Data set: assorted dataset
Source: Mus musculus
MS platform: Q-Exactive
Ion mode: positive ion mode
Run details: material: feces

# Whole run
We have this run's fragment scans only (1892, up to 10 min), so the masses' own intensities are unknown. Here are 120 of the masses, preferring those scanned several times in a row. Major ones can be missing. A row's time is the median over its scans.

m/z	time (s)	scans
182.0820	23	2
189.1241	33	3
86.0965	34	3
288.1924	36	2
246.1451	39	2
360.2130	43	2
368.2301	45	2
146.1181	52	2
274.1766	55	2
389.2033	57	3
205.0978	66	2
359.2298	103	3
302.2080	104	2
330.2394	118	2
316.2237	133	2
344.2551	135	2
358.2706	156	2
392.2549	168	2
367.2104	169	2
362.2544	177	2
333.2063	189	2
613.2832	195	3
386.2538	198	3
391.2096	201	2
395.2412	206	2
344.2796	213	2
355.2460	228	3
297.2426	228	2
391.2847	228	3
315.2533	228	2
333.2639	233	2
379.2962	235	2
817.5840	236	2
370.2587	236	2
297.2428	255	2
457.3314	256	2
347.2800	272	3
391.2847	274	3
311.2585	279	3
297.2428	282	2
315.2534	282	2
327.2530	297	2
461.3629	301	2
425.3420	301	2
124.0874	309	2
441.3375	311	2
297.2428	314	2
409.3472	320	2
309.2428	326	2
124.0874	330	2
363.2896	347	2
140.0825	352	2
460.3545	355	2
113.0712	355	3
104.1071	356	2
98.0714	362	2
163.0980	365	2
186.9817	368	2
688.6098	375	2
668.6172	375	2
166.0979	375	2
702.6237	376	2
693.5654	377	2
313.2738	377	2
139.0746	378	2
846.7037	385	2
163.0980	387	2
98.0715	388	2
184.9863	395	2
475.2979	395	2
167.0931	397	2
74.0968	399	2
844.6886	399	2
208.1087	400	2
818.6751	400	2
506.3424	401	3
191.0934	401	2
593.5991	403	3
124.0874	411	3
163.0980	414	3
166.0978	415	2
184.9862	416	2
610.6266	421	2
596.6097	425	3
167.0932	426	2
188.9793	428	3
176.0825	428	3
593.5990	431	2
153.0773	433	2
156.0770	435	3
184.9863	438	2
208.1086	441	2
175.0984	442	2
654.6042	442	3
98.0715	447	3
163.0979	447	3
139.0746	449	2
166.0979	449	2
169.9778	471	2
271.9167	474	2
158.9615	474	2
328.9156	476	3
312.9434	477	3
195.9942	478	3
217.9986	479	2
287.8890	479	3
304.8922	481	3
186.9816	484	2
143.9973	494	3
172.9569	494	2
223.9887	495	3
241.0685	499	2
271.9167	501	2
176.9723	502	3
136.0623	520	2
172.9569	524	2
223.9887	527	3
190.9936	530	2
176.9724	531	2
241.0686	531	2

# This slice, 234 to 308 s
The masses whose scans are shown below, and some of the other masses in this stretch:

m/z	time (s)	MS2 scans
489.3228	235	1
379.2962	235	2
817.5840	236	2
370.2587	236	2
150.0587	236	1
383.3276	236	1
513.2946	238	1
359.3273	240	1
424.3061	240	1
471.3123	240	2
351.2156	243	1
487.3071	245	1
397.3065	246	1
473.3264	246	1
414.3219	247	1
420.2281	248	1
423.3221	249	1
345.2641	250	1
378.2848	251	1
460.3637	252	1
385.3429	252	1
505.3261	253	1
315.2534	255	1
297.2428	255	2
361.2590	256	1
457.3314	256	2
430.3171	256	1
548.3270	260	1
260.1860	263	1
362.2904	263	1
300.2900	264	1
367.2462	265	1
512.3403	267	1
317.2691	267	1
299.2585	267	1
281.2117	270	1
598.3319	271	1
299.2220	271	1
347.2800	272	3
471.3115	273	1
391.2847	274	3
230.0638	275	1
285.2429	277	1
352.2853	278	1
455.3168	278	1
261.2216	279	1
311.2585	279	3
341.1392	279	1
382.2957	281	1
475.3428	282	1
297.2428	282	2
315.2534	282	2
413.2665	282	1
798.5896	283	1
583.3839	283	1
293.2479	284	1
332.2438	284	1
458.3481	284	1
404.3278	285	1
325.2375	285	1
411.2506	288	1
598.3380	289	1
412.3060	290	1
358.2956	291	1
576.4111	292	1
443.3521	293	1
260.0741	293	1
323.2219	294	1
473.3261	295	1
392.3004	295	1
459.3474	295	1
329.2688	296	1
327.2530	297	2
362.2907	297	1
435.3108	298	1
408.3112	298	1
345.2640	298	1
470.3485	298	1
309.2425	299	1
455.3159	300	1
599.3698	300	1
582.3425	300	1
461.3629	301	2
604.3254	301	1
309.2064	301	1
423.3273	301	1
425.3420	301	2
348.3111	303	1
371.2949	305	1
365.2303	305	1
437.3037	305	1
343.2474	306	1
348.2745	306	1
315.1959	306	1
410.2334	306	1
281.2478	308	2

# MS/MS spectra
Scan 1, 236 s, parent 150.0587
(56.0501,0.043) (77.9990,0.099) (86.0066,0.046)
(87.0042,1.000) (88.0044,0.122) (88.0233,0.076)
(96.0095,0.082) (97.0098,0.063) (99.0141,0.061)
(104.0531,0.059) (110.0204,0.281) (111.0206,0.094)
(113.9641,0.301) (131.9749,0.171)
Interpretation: Ion formula C5H12NO2S+; adduct and structure open. Much of the strong signal is not assigned to this ion.

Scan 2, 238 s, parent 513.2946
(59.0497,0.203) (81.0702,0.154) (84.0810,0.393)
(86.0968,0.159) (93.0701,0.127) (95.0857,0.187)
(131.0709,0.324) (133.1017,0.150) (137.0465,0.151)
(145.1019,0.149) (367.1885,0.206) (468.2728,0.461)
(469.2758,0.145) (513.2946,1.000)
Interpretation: Best ion formula, uncertain: C27H42N2NaO6+. This ion alone may not settle the call.
Assigned peaks:
- 59.0497: C3H7O+
- 81.0702: C6H9+
- 84.0810: C5H10N+
- 86.0968: C5H12N+
- 93.0701: C7H9+
- 95.0857: C7H11+
- 131.0709: C6H11O3+
- 133.1017: C10H13+
- 145.1019: C11H13+
- 468.2728: C26H39NNaO5+ loss of CH3NO
- 513.2946: C27H42N2NaO6+ (precursor)

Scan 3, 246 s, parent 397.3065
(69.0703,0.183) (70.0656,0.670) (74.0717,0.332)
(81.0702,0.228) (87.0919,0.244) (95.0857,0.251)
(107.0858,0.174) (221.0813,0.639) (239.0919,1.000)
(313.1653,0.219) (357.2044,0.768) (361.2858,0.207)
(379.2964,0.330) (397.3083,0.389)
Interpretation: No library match. No formula scored well. Neutral losses: H2O to 379.2964, 2 H2O to 361.2858. Small ions: 107.0858 C8H11+, 95.0857 C7H11+, 87.0919 C4H11N2+, 81.0702 C6H9+, 74.0717 C2H8N3+, 70.0656 C4H8N+, 69.0703 C5H9+. Possible markers: 70.0656 (proline immonium).

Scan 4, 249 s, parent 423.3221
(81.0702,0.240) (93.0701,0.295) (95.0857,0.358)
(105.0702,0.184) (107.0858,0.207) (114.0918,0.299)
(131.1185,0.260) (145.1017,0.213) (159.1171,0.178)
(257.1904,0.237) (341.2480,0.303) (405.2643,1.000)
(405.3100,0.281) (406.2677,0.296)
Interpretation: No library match. No formula scored well. Small ions: 159.1171 C12H15+, 145.1017 C11H13+, 131.1185 C6H15N2O+, 114.0918 C6H12NO+, 107.0858 C8H11+, 105.0702 C8H9+, 95.0857 C7H11+, 93.0701 C7H9+, 81.0702 C6H9+.

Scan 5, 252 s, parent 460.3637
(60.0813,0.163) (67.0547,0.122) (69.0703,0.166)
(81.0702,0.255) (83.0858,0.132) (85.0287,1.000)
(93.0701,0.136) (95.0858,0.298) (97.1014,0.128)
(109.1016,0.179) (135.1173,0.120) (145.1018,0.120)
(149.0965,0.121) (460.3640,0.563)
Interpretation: Fragments are those of a acylcarnitine. Mass fits CAR 18:0;O2, C25H49NO6, as [M+H]+.
Assigned peaks:
- 60.0813: C3H10N+
- 67.0547: C5H7+
- 69.0703: C5H9+
- 81.0702: C6H9+
- 83.0858: C6H11+
- 85.0287: C4H5O2+
- 93.0701: C7H9+
- 95.0858: C7H11+
- 97.1014: C7H13+
- 109.1016: C8H13+
- 135.1173: C10H15+
- 145.1018: C11H13+
- 149.0965: C10H13O+
- 460.3640: C25H50NO6+ (precursor)

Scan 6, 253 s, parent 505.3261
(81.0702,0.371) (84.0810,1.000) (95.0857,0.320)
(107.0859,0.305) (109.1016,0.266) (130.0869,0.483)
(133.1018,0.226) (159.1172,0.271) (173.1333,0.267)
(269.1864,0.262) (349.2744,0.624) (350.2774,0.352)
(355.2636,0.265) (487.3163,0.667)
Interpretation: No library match. Candidate ion formulas, none certain: C28H45N2O6+ 0.49. Neutral losses: H2O to 487.3163. Small ions: 173.1333 C13H17+, 159.1172 C12H15+, 133.1018 C10H13+, 130.0869 C6H12NO2+, 109.1016 C8H13+, 107.0859 C8H11+, 95.0857 C7H11+, 84.0810 C5H10N+, 81.0702 C6H9+. Possible markers: 84.0810 (lysine or pipecolate immonium).

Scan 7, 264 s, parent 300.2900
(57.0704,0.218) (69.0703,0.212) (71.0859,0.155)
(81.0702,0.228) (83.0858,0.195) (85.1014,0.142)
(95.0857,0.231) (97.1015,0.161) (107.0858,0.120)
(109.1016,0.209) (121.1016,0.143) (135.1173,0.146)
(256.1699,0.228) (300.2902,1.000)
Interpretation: Tentatively the lipid FA 18:1 (C18H34O2, [M+NH4]+).
Assigned peaks:
- 57.0704: C4H9+
- 69.0703: C5H9+
- 71.0859: C5H11+
- 81.0702: C6H9+
- 83.0858: C6H11+
- 85.1014: C6H13+
- 95.0857: C7H11+
- 97.1015: C7H13+
- 107.0858: C8H11+
- 109.1016: C8H13+
- 121.1016: C9H13+
- 135.1173: C10H15+
- 300.2902: C18H38NO2+ (precursor)

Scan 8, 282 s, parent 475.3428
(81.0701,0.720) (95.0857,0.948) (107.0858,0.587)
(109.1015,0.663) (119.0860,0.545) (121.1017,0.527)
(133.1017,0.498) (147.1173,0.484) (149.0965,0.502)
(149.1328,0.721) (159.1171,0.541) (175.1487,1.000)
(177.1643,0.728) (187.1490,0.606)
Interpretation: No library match. No formula scored well. Small ions: 159.1171 C12H15+, 149.1328 C11H17+, 149.0965 C10H13O+, 147.1173 C11H15+, 133.1017 C10H13+, 121.1017 C9H13+, 119.0860 C9H11+, 109.1015 C8H13+, 107.0858 C8H11+, 95.0857 C7H11+, 81.0701 C6H9+.

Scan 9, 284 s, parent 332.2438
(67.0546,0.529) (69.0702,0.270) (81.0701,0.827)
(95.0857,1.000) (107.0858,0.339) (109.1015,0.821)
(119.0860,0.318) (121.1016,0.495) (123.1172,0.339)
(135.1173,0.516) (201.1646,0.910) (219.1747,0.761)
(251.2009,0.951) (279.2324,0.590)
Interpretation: [M+NH4]+ of C17H30O5; a weak lead is 6-oxoheptadecanedioic acid, O=C(O)CCCCCCCCCCC(=O)CCCCC(=O)O or something close to it.
Assigned peaks:
- 67.0546: C5H7+
- 69.0702: C5H9+
- 81.0701: C6H9+
- 95.0857: C7H11+
- 107.0858: C8H11+
- 109.1015: C8H13+
- 119.0860: C9H11+
- 121.1016: C9H13+
- 123.1172: C9H15+
- 135.1173: C10H15+
- 201.1646: C15H21+
- 219.1747: C15H23O+
- 251.2009: C16H27O2+

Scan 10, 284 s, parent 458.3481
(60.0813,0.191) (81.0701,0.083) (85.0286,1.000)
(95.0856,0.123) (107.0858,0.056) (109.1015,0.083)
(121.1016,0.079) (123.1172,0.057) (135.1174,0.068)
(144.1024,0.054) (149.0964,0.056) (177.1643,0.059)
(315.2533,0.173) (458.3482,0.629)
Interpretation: Lipid: CAR 18:1;O2 (C25H47NO6, [M+H]+). Only the carbons, unsaturation and extra oxygens of the chain are known.
Assigned peaks:
- 60.0813: C3H10N+
- 81.0701: C6H9+
- 85.0286: C4H5O2+
- 95.0856: C7H11+
- 107.0858: C8H11+
- 109.1015: C8H13+
- 121.1016: C9H13+
- 123.1172: C9H15+
- 135.1174: C10H15+
- 144.1024: C7H14NO2+
- 149.0964: C10H13O+
- 177.1643: C13H21+
- 315.2533: C18H35O4+
- 458.3482: C25H48NO6+ (precursor)

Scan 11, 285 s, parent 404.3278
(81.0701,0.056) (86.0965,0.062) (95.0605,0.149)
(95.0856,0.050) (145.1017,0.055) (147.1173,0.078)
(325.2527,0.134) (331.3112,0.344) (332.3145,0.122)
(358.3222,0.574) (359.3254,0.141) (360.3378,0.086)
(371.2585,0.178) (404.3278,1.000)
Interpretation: Best ion formula, uncertain: C24H42N3O2+.
Assigned peaks:
- 81.0701: C6H9+
- 86.0965: C5H12N+
- 95.0605: C5H7N2+
- 95.0856: C7H11+
- 145.1017: C11H13+
- 147.1173: C11H15+
- 325.2527: C23H33O+
- 331.3112: C22H39N2+ loss of C2H3NO2
- 358.3222: C23H40N3+ loss of CH2O2
- 360.3378: C23H42N3+ loss of CO2
- 404.3278: C24H42N3O2+ (precursor)
Ranked candidates for C24H41N3O2 [M+H]+:
- CCCCCCCCC=CCCCCCCCC1NC(C(=O)O)Cc2[nH]cnc21 (in silico) (10%)
- CCCCCC=CCC=CCCCCCCCCNC(Cc1cnc[nH]1)C(=O)O (in silico) (4%)
- something else (86%)

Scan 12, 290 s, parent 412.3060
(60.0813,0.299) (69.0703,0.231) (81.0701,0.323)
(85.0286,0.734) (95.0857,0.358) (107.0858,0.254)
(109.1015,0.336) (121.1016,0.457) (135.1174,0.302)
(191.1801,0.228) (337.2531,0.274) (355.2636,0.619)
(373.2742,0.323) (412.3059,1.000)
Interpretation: Fragments are those of a acylcarnitine. Mass fits CAR 16:2;O, C23H41NO5, as [M+H]+. The places of the oxygens and of any double bond are not determined.
Assigned peaks:
- 60.0813: C3H10N+
- 69.0703: C5H9+
- 81.0701: C6H9+
- 85.0286: C4H5O2+
- 95.0857: C7H11+
- 107.0858: C8H11+
- 109.1015: C8H13+
- 121.1016: C9H13+
- 135.1174: C10H15+
- 191.1801: C14H23+
- 412.3059: C23H42NO5+ (precursor)

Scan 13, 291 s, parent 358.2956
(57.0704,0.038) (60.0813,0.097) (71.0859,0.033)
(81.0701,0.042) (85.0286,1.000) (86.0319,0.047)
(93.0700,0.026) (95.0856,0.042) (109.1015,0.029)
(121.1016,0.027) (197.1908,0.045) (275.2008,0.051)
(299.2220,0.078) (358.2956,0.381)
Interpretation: [M+H]+ of CAR 13:0, C20H39NO4 (rule-based lipid annotation). The spectrum gives chain length, not branching or attachment site.
Assigned peaks:
- 60.0813: C3H10N+
- 81.0701: C6H9+
- 85.0286: C4H5O2+
- 95.0856: C7H11+
- 197.1908: C13H25O+
- 299.2220: C17H31O4+ loss of C3H9N
- 358.2956: C20H40NO4+ (precursor)

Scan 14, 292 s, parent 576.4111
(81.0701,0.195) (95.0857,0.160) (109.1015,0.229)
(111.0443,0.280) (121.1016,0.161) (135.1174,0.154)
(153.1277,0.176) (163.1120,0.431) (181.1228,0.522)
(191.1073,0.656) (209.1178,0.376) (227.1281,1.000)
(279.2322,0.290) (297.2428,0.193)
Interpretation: Likely formula C30H54O9 ([M+NH4]+, ion C30H58NO9+).
Assigned peaks:
- 81.0701: C6H9+
- 95.0857: C7H11+
- 109.1015: C8H13+
- 111.0443: C6H7O2+
- 121.1016: C9H13+
- 135.1174: C10H15+
- 153.1277: C10H17O+
- 163.1120: C11H15O+
- 181.1228: C11H17O2+
- 191.1073: C12H15O2+
- 209.1178: C12H17O3+
- 227.1281: C12H19O4+
- 279.2322: C18H31O2+
- 297.2428: C18H33O3+

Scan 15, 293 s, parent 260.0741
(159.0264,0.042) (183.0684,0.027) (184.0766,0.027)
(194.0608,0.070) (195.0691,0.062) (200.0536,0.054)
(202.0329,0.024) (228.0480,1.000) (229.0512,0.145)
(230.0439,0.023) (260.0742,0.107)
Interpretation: Likely formula C14H13NO2S ([M+H]+, ion C14H14NO2S+).
Assigned peaks:
- 159.0264: C10H7S+
- 194.0608: C13H8NO+
- 200.0536: C12H10NS+ loss of C2H4O2
- 228.0480: C13H10NOS+ loss of CH4O
- 260.0742: C14H14NO2S+ (precursor)
Ranked candidates for C14H13NO2S [M+H]+:
- COC(=O)C1=CSC(C)c2c1[nH]c1ccccc21 (12%)
- something else (88%)

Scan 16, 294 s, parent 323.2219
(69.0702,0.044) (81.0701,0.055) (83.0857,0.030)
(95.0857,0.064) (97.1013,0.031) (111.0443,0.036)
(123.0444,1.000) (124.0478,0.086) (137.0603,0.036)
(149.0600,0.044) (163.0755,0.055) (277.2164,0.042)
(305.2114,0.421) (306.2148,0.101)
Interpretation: Ion formula C19H31O4+; adduct and structure open.
Assigned peaks:
- 69.0702: C5H9+
- 81.0701: C6H9+
- 95.0857: C7H11+
- 123.0444: C7H7O2+
- 149.0600: C9H9O2+
- 163.0755: C10H11O2+
- 277.2164: C18H29O2+ loss of CH2O2
- 305.2114: C19H29O3+ loss of H2O

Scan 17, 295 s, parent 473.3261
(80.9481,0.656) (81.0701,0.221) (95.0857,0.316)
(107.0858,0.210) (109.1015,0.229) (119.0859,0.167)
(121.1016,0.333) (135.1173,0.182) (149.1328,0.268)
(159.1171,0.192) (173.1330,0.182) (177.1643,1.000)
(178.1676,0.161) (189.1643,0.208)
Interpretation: Likely formula C29H44O5 ([M+H]+, ion C29H45O5+).
Assigned peaks:
- 81.0701: C6H9+
- 95.0857: C7H11+
- 107.0858: C8H11+
- 109.1015: C8H13+
- 119.0859: C9H11+
- 121.1016: C9H13+
- 135.1173: C10H15+
- 149.1328: C11H17+
- 159.1171: C12H15+
- 173.1330: C13H17+
- 177.1643: C13H21+
- 189.1643: C14H21+

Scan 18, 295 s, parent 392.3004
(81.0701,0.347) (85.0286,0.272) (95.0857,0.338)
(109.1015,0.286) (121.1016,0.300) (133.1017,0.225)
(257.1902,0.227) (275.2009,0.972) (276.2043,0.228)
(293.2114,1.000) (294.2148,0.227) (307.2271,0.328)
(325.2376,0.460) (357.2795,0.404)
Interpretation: Likely formula C20H38O6 ([M+NH4]+, ion C20H42NO6+).
Assigned peaks:
- 81.0701: C6H9+
- 85.0286: C4H5O2+
- 95.0857: C7H11+
- 109.1015: C8H13+
- 121.1016: C9H13+
- 133.1017: C10H13+
- 275.2009: C18H27O2+
- 293.2114: C18H29O3+
- 307.2271: C19H31O3+
- 325.2376: C19H33O4+
Ranked candidates for C20H38O6 [M+NH4]+:
- Dimethyl (+/-)-phloionate, COC(=O)CCCCCCCC(O)C(O)CCCCCCCC(=O)OC (20%)
- something else (80%)

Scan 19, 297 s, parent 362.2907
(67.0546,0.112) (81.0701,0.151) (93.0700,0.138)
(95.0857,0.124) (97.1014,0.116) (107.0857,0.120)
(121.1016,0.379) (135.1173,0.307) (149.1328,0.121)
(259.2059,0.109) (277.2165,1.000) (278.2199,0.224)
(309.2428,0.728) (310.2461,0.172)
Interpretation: Tentatively the lipid FA 18:1;O3 methyl ester (C19H36O5, [M+NH4]+).
Assigned peaks:
- 67.0546: C5H7+
- 81.0701: C6H9+
- 93.0700: C7H9+
- 95.0857: C7H11+
- 97.1014: C7H13+
- 107.0857: C8H11+
- 121.1016: C9H13+
- 135.1173: C10H15+
- 149.1328: C11H17+
- 259.2059: C18H27O+
- 277.2165: C18H29O2+
- 309.2428: C19H33O3+ loss of 2 H2O + NH3

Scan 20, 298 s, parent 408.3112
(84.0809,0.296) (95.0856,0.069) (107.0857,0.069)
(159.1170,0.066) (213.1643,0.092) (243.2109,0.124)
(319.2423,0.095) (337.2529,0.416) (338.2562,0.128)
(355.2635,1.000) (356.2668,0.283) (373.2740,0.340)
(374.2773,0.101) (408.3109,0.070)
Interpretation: Ion formula C24H42NO4+; adduct and structure open. Class: Steroids and steroid derivatives.
Assigned peaks:
- 95.0856: C7H11+
- 107.0857: C8H11+
- 159.1170: C12H15+
- 213.1643: C16H21+
- 243.2109: C18H27+
- 319.2423: C24H31+
- 337.2529: C24H33O+
- 355.2635: C24H35O2+ loss of 2 H2O + NH3
- 373.2740: C24H37O3+ loss of H2O + NH3
- 408.3109: C24H42NO4+ (precursor)

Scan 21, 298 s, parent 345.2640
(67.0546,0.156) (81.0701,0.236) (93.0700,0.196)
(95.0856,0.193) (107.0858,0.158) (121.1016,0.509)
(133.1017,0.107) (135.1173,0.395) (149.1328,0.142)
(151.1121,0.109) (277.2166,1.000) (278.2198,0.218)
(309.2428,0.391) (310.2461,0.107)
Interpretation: Elutes with scan 19, and the two masses fit one molecule, C19H36O5, as [M+NH4]+ there and [M+H]+ here. Tentatively the lipid FA 18:1;O3 methyl ester (C19H36O5, [M+H]+).
Assigned peaks:
- 67.0546: C5H7+
- 81.0701: C6H9+
- 93.0700: C7H9+
- 95.0856: C7H11+
- 107.0858: C8H11+
- 121.1016: C9H13+
- 133.1017: C10H13+
- 135.1173: C10H15+
- 149.1328: C11H17+
- 151.1121: C10H15O+
- 277.2166: C18H29O2+
- 309.2428: C19H33O3+ loss of 2 H2O

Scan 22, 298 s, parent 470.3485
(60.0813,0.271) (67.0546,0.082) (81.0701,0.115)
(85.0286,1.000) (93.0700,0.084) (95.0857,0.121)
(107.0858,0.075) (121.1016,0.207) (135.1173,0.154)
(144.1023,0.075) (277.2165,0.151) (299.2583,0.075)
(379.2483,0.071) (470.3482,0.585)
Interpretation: Level 3: CAR 19:2;O2 | C26H47NO6 | [M+H]+.
Assigned peaks:
- 60.0813: C3H10N+
- 67.0546: C5H7+
- 81.0701: C6H9+
- 85.0286: C4H5O2+
- 93.0700: C7H9+
- 95.0857: C7H11+
- 107.0858: C8H11+
- 121.1016: C9H13+
- 135.1173: C10H15+
- 144.1023: C7H14NO2+
- 277.2165: C18H29O2+
- 299.2583: C18H35O3+
- 470.3482: C26H48NO6+ (precursor)

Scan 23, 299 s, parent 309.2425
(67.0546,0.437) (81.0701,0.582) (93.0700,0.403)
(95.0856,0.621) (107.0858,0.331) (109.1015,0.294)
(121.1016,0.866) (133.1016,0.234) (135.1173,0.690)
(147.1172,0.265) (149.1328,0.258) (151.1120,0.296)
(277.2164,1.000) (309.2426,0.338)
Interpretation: Comes out with scan 19, and the two masses fit one molecule, C19H36O5, as [M+NH4]+ there and [M+H-2H2O]+ here. The ion is then C19H33O3+.
Assigned peaks:
- 67.0546: C5H7+
- 81.0701: C6H9+
- 93.0700: C7H9+
- 95.0856: C7H11+
- 107.0858: C8H11+
- 109.1015: C8H13+
- 121.1016: C9H13+
- 133.1016: C10H13+
- 135.1173: C10H15+
- 147.1172: C11H15+
- 149.1328: C11H17+
- 151.1120: C10H15O+
- 277.2164: C18H29O2+ loss of CH4O
- 309.2426: C19H33O3+ (precursor)

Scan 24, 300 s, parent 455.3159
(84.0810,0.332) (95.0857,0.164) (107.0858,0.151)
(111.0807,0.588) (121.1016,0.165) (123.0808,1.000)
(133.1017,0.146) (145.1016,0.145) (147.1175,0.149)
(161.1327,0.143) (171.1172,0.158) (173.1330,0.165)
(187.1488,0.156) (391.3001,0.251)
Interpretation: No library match. No formula scored well. Neutral losses: CH2O2 + H2O to 391.3001. Small ions: 173.1330 C13H17+, 171.1172 C13H15+, 161.1327 C12H17+, 147.1175 C11H15+, 145.1016 C11H13+, 133.1017 C10H13+, 123.0808 C8H11O+, 121.1016 C9H13+, 111.0807 C7H11O+, 107.0858 C8H11+, 95.0857 C7H11+, 84.0810 C5H10N+. Possible markers: 84.0810 (lysine or pipecolate immonium).

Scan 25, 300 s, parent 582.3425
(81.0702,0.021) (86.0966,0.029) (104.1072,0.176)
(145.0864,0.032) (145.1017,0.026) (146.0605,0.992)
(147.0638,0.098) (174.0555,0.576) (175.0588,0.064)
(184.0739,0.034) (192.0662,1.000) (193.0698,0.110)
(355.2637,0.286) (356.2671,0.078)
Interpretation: Likely formula C34H47NO7 ([M+H]+, ion C34H48NO7+).
Assigned peaks:
- 104.1072: C5H14NO+
- 146.0605: C9H8NO+
- 174.0555: C10H8NO2+
- 192.0662: C10H10NO3+
- 355.2637: C24H35O2+
Ranked candidates for C34H47NO7 [M+H]+:
- CC(CCC(=O)O)C1CCC2C3C(O)CC4CC(OC(=O)CC5C(=O)Nc6ccccc65)CCC4(C)C3CC(O)C12C (in silico) (17%)
- something else (83%)

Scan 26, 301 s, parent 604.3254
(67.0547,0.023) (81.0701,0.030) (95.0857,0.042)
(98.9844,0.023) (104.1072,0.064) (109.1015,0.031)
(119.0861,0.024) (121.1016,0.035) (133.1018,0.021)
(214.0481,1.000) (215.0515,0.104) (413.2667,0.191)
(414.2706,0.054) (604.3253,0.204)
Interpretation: Comes out with scan 25, and together they fit one molecule, C34H47NO7, as [M+H]+ there and [M+Na]+ here. The ion is then C34H47NNaO7+.
Assigned peaks:
- 95.0857: C7H11+
- 104.1072: C5H14NO+
- 214.0481: C10H9NNaO3+
- 413.2667: C24H38NaO4+
- 604.3253: C34H47NNaO7+ (precursor)

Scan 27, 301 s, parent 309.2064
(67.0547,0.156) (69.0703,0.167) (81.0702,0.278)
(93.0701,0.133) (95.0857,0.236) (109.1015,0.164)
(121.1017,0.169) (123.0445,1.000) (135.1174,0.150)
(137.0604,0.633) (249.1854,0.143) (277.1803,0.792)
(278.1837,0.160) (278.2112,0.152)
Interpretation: Ion formula C18H29O4+; adduct and structure open.
Assigned peaks:
- 67.0547: C5H7+
- 69.0703: C5H9+
- 81.0702: C6H9+
- 93.0701: C7H9+
- 95.0857: C7H11+
- 109.1015: C8H13+
- 121.1017: C9H13+
- 123.0445: C7H7O2+
- 135.1174: C10H15+
- 137.0604: C8H9O2+
- 249.1854: C16H25O2+ loss of C2H4O2
- 277.1803: C17H25O3+ loss of CH4O

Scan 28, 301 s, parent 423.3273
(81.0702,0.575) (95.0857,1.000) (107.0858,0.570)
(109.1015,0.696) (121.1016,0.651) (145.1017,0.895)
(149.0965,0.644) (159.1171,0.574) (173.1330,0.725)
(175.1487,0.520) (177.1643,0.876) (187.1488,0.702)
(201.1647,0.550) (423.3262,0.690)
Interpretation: Ion formula C29H43O2+; adduct and structure open.
Assigned peaks:
- 81.0702: C6H9+
- 95.0857: C7H11+
- 107.0858: C8H11+
- 109.1015: C8H13+
- 121.1016: C9H13+
- 145.1017: C11H13+
- 149.0965: C10H13O+
- 159.1171: C12H15+
- 173.1330: C13H17+
- 175.1487: C13H19+
- 177.1643: C13H21+
- 187.1488: C14H19+
- 201.1647: C15H21+
- 423.3262: C29H43O2+ (precursor)

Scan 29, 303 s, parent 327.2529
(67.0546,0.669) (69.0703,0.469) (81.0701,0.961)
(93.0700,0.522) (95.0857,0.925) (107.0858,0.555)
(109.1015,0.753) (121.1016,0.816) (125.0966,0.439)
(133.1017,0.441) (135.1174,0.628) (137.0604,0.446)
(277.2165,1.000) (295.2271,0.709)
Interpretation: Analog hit: FA 18:1;O methyl ester | [M+H-H2O]+ | delta +31.9898 | +O2. (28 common, 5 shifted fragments) Ion formula C19H35O4+. Reads as two more oxygens. The formula is firmer than the structure.
Assigned peaks:
- 67.0546: C5H7+
- 69.0703: C5H9+
- 81.0701: C6H9+
- 93.0700: C7H9+
- 95.0857: C7H11+
- 107.0858: C8H11+
- 109.1015: C8H13+
- 121.1016: C9H13+
- 125.0966: C8H13O+
- 133.1017: C10H13+
- 135.1174: C10H15+
- 137.0604: C8H9O2+
- 277.2165: C18H29O2+
- 295.2271: C18H31O3+ loss of CH4O

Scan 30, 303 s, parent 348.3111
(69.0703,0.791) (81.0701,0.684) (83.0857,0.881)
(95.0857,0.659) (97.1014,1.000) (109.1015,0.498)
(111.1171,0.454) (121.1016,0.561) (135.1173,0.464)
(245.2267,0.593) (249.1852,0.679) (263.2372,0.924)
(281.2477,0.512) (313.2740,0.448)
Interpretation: Likely formula C19H38O4 ([M+NH4]+, ion C19H42NO4+). Class: Fatty Acyls.
Assigned peaks:
- 69.0703: C5H9+
- 81.0701: C6H9+
- 83.0857: C6H11+
- 95.0857: C7H11+
- 97.1014: C7H13+
- 109.1015: C8H13+
- 111.1171: C8H15+
- 121.1016: C9H13+
- 135.1173: C10H15+
- 245.2267: C18H29+
- 263.2372: C18H31O+
- 281.2477: C18H33O2+
- 313.2740: C19H37O3+ loss of H2O + NH3
Ranked candidates for C19H38O4 [M+NH4]+:
- 9-hydroxy-10-methoxyoctadecanoic acid, CCCCCCCCC(OC)C(O)CCCCCCCC(=O)O (23%)
- methyl 9,18-dihydroxyoctadecanoate, COC(=O)CCCCCCCC(O)CCCCCCCCCO (8%)
- 10-hydroxy-9-methoxyoctadecanoic acid, CCCCCCCCC(O)C(CCCCCCCC(=O)O)OC (7%)
- methyl 10,18-dihydroxyoctadecanoate, COC(=O)CCCCCCCCC(O)CCCCCCCCO (4%)
- something else (58%)

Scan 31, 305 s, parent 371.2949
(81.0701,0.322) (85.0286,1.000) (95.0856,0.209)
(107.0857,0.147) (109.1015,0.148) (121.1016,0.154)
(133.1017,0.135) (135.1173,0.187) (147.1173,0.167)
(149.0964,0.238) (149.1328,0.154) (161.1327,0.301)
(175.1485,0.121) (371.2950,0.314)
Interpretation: Likely formula C25H42O4 ([M+H-2H2O]+, ion C25H39O2+).
Assigned peaks:
- 81.0701: C6H9+
- 85.0286: C4H5O2+
- 95.0856: C7H11+
- 107.0857: C8H11+
- 109.1015: C8H13+
- 121.1016: C9H13+
- 133.1017: C10H13+
- 135.1173: C10H15+
- 147.1173: C11H15+
- 149.0964: C10H13O+
- 149.1328: C11H17+
- 161.1327: C12H17+
- 175.1485: C13H19+
- 371.2950: C25H39O2+ (precursor)

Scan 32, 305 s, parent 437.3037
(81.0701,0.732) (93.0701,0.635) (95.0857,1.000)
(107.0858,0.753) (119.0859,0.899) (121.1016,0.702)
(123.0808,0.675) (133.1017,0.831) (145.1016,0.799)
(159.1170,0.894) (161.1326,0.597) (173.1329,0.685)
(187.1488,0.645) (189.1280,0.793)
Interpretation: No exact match. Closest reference: enoxolone, CC1(C(=O)O)CCC2(C)CCC3(C)C(=CC(=O)C4C5(C)CCC(O)C(C)(C)C5CCC43C)C2C1 ([M+H-H2O]+ 453.3363), shifted by -16.0313 (-CH4). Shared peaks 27, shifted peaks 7. Ion formula C29H41O3+. Treat the relationship as a lead only.
Assigned peaks:
- 81.0701: C6H9+
- 93.0701: C7H9+
- 95.0857: C7H11+
- 107.0858: C8H11+
- 119.0859: C9H11+
- 121.1016: C9H13+
- 133.1017: C10H13+
- 145.1016: C11H13+
- 159.1170: C12H15+
- 161.1326: C12H17+
- 173.1329: C13H17+
- 187.1488: C14H19+

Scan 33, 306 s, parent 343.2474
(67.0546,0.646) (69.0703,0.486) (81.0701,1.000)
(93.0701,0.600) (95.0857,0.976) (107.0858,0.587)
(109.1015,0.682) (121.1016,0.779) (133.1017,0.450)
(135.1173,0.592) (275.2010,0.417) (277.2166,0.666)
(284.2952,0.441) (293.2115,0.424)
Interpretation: Likely formula C19H34O5 ([M+H]+, ion C19H35O5+).
Assigned peaks:
- 67.0546: C5H7+
- 69.0703: C5H9+
- 81.0701: C6H9+
- 93.0701: C7H9+
- 95.0857: C7H11+
- 107.0858: C8H11+
- 109.1015: C8H13+
- 121.1016: C9H13+
- 133.1017: C10H13+
- 135.1173: C10H15+
- 275.2010: C18H27O2+
- 277.2166: C18H29O2+
- 293.2115: C18H29O3+

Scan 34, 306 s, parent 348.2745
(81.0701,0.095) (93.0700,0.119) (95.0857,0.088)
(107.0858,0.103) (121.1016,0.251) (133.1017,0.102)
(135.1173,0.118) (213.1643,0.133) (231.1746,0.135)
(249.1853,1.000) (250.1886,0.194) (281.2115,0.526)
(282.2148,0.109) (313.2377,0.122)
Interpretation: Likely formula C18H34O5 ([M+NH4]+, ion C18H38NO5+).
Assigned peaks:
- 81.0701: C6H9+
- 93.0700: C7H9+
- 95.0857: C7H11+
- 107.0858: C8H11+
- 121.1016: C9H13+
- 133.1017: C10H13+
- 135.1173: C10H15+
- 231.1746: C16H23O+
- 249.1853: C16H25O2+
- 281.2115: C17H29O3+
- 313.2377: C18H33O4+ loss of H2O + NH3
Ranked candidates for C18H34O5 [M+NH4]+:
- COC(=O)CCCCCCCC(O)CCCCCCC(=O)OC (in silico) (11%)
- COC(=O)CCCCCCCCC(O)CCCCCC(=O)OC (in silico) (3%)
- something else (86%)

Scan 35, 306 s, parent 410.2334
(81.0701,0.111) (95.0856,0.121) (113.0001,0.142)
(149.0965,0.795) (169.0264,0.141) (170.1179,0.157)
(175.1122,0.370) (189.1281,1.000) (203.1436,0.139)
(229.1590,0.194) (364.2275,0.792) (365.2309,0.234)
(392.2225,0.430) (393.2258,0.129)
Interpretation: Ion formula C25H32NO4+; adduct and structure open.
Assigned peaks:
- 81.0701: C6H9+
- 95.0856: C7H11+
- 149.0965: C10H13O+
- 170.1179: C9H16NO2+
- 175.1122: C12H15O+
- 189.1281: C13H17O+
- 203.1436: C14H19O+
- 229.1590: C16H21O+
- 364.2275: C24H30NO2+ loss of CH2O2
- 392.2225: C25H30NO3+ loss of H2O

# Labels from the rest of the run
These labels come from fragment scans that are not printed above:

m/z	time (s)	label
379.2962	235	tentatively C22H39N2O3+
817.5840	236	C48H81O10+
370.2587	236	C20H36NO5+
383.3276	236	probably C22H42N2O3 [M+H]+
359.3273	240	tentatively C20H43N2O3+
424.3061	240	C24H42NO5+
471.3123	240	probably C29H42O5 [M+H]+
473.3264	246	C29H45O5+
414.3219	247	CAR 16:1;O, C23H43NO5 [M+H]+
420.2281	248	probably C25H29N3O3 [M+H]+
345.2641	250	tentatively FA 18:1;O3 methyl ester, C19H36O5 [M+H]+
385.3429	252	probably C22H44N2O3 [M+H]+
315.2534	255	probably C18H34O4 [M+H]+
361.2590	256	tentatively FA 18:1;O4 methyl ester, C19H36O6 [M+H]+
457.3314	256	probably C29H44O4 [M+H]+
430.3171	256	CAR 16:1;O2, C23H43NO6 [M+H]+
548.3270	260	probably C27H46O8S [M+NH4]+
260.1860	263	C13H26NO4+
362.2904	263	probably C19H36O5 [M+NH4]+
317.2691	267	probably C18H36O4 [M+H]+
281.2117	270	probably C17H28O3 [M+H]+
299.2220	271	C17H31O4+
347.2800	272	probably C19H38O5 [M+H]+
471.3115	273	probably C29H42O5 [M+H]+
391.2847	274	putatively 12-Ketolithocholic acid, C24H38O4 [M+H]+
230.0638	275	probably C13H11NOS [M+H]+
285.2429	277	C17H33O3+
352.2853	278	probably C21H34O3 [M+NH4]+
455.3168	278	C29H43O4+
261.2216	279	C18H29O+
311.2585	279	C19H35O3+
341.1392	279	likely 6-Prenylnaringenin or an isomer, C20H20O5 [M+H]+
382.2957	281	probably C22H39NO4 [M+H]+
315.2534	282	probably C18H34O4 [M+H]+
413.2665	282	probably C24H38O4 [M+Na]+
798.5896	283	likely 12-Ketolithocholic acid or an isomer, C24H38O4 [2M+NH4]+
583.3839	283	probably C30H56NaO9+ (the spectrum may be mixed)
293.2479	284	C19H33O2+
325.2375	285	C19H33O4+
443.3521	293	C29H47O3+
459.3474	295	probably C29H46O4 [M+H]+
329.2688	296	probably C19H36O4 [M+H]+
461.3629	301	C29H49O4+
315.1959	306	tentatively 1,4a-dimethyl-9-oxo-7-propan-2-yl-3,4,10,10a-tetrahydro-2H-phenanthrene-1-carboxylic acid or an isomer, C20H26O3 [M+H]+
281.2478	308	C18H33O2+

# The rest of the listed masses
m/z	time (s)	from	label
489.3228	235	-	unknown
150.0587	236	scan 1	probably C5H12NO2S+ (the spectrum may be mixed)
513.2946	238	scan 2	tentatively C27H42N2NaO6+
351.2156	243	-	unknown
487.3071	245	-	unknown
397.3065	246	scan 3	unknown
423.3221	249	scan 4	unknown
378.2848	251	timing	probably [M+NH4]+ of the molecule that gives 361.2590 (tentatively FA 18:1;O4 methyl ester)
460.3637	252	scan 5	CAR 18:0;O2, C25H49NO6 [M+H]+
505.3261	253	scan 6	unknown
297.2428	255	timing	probably [M+H-H2O]+ of the molecule that gives 315.2534 (C18H34O4)
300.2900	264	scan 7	tentatively FA 18:1, C18H34O2 [M+NH4]+
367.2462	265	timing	probably [M+Na]+ of the molecule that gives 362.2904 (C19H36O5)
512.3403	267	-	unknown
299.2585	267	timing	probably [M+H-H2O]+ of the molecule that gives 317.2691 (C18H36O4)
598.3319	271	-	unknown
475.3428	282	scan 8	unknown
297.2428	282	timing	probably [M+H-H2O]+ of the molecule that gives 315.2534 (C18H34O4)
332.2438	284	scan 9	tentatively 6-oxoheptadecanedioic acid or an isomer, C17H30O5 [M+NH4]+
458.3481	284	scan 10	CAR 18:1;O2, C25H47NO6 [M+H]+
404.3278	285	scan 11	tentatively C24H42N3O2+
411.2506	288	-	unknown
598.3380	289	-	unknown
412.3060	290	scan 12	CAR 16:2;O, C23H41NO5 [M+H]+
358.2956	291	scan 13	CAR 13:0, C20H39NO4 [M+H]+
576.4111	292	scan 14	probably C30H54O9 [M+NH4]+
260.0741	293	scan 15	probably C14H13NO2S [M+H]+
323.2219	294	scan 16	C19H31O4+
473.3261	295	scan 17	probably C29H44O5 [M+H]+
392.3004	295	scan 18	probably C20H38O6 [M+NH4]+
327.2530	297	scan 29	C19H35O4+
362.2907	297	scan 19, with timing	probably [M+NH4]+ of the molecule that gives 345.2640 (tentatively FA 18:1;O3 methyl ester)
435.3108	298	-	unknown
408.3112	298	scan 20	C24H42NO4+
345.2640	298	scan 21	tentatively FA 18:1;O3 methyl ester, C19H36O5 [M+H]+
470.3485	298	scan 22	CAR 19:2;O2, C26H47NO6 [M+H]+
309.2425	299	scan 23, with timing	probably [M+H-2H2O]+ of the molecule that gives 345.2640 (tentatively FA 18:1;O3 methyl ester)
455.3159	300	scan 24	unknown
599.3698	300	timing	probably [M+NH4]+ of the molecule that gives 582.3425 (C34H47NO7)
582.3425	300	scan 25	probably C34H47NO7 [M+H]+
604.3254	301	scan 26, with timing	probably [M+Na]+ of the molecule that gives 582.3425 (C34H47NO7)
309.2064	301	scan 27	C18H29O4+
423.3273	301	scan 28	C29H43O2+
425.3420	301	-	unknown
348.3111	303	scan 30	probably C19H38O4 [M+NH4]+
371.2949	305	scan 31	probably C25H42O4 [M+H-2H2O]+
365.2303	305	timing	probably [M+Na]+ of the molecule that gives 343.2474 (C19H34O5)
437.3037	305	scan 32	C29H41O3+
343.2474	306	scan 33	probably C19H34O5 [M+H]+
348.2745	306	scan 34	probably C18H34O5 [M+NH4]+
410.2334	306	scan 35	C25H32NO4+

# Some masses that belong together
- At 255 s, 2 masses probably come from one molecule, C18H34O4: 315.2534 [M+H]+ and 297.2428 [M+H-H2O]+.
- At 256 s, 2 masses probably come from one molecule, tentatively FA 18:1;O4 methyl ester (C19H36O6): 361.2590 [M+H]+ and 378.2848 [M+NH4]+.
- At 263 s, 2 masses probably come from one molecule, C19H36O5: 362.2904 [M+NH4]+ and 367.2462 [M+Na]+.
- At 267 s, 2 masses probably come from one molecule, C18H36O4: 317.2691 [M+H]+ and 299.2585 [M+H-H2O]+.
- At 282 s, 2 masses probably come from one molecule, C18H34O4: 315.2534 [M+H]+ and 297.2428 [M+H-H2O]+.
- At 298 s, 3 masses probably come from one molecule, tentatively FA 18:1;O3 methyl ester (C19H36O5): 345.2640 [M+H]+, 362.2907 [M+NH4]+ and 309.2425 [M+H-2H2O]+.
- At 300 s, 3 masses probably come from one molecule, C34H47NO7: 582.3425 [M+H]+, 604.3254 [M+Na]+ and 599.3698 [M+NH4]+.
- At 306 s, 2 masses probably come from one molecule, C19H34O5: 343.2474 [M+H]+ and 365.2303 [M+Na]+.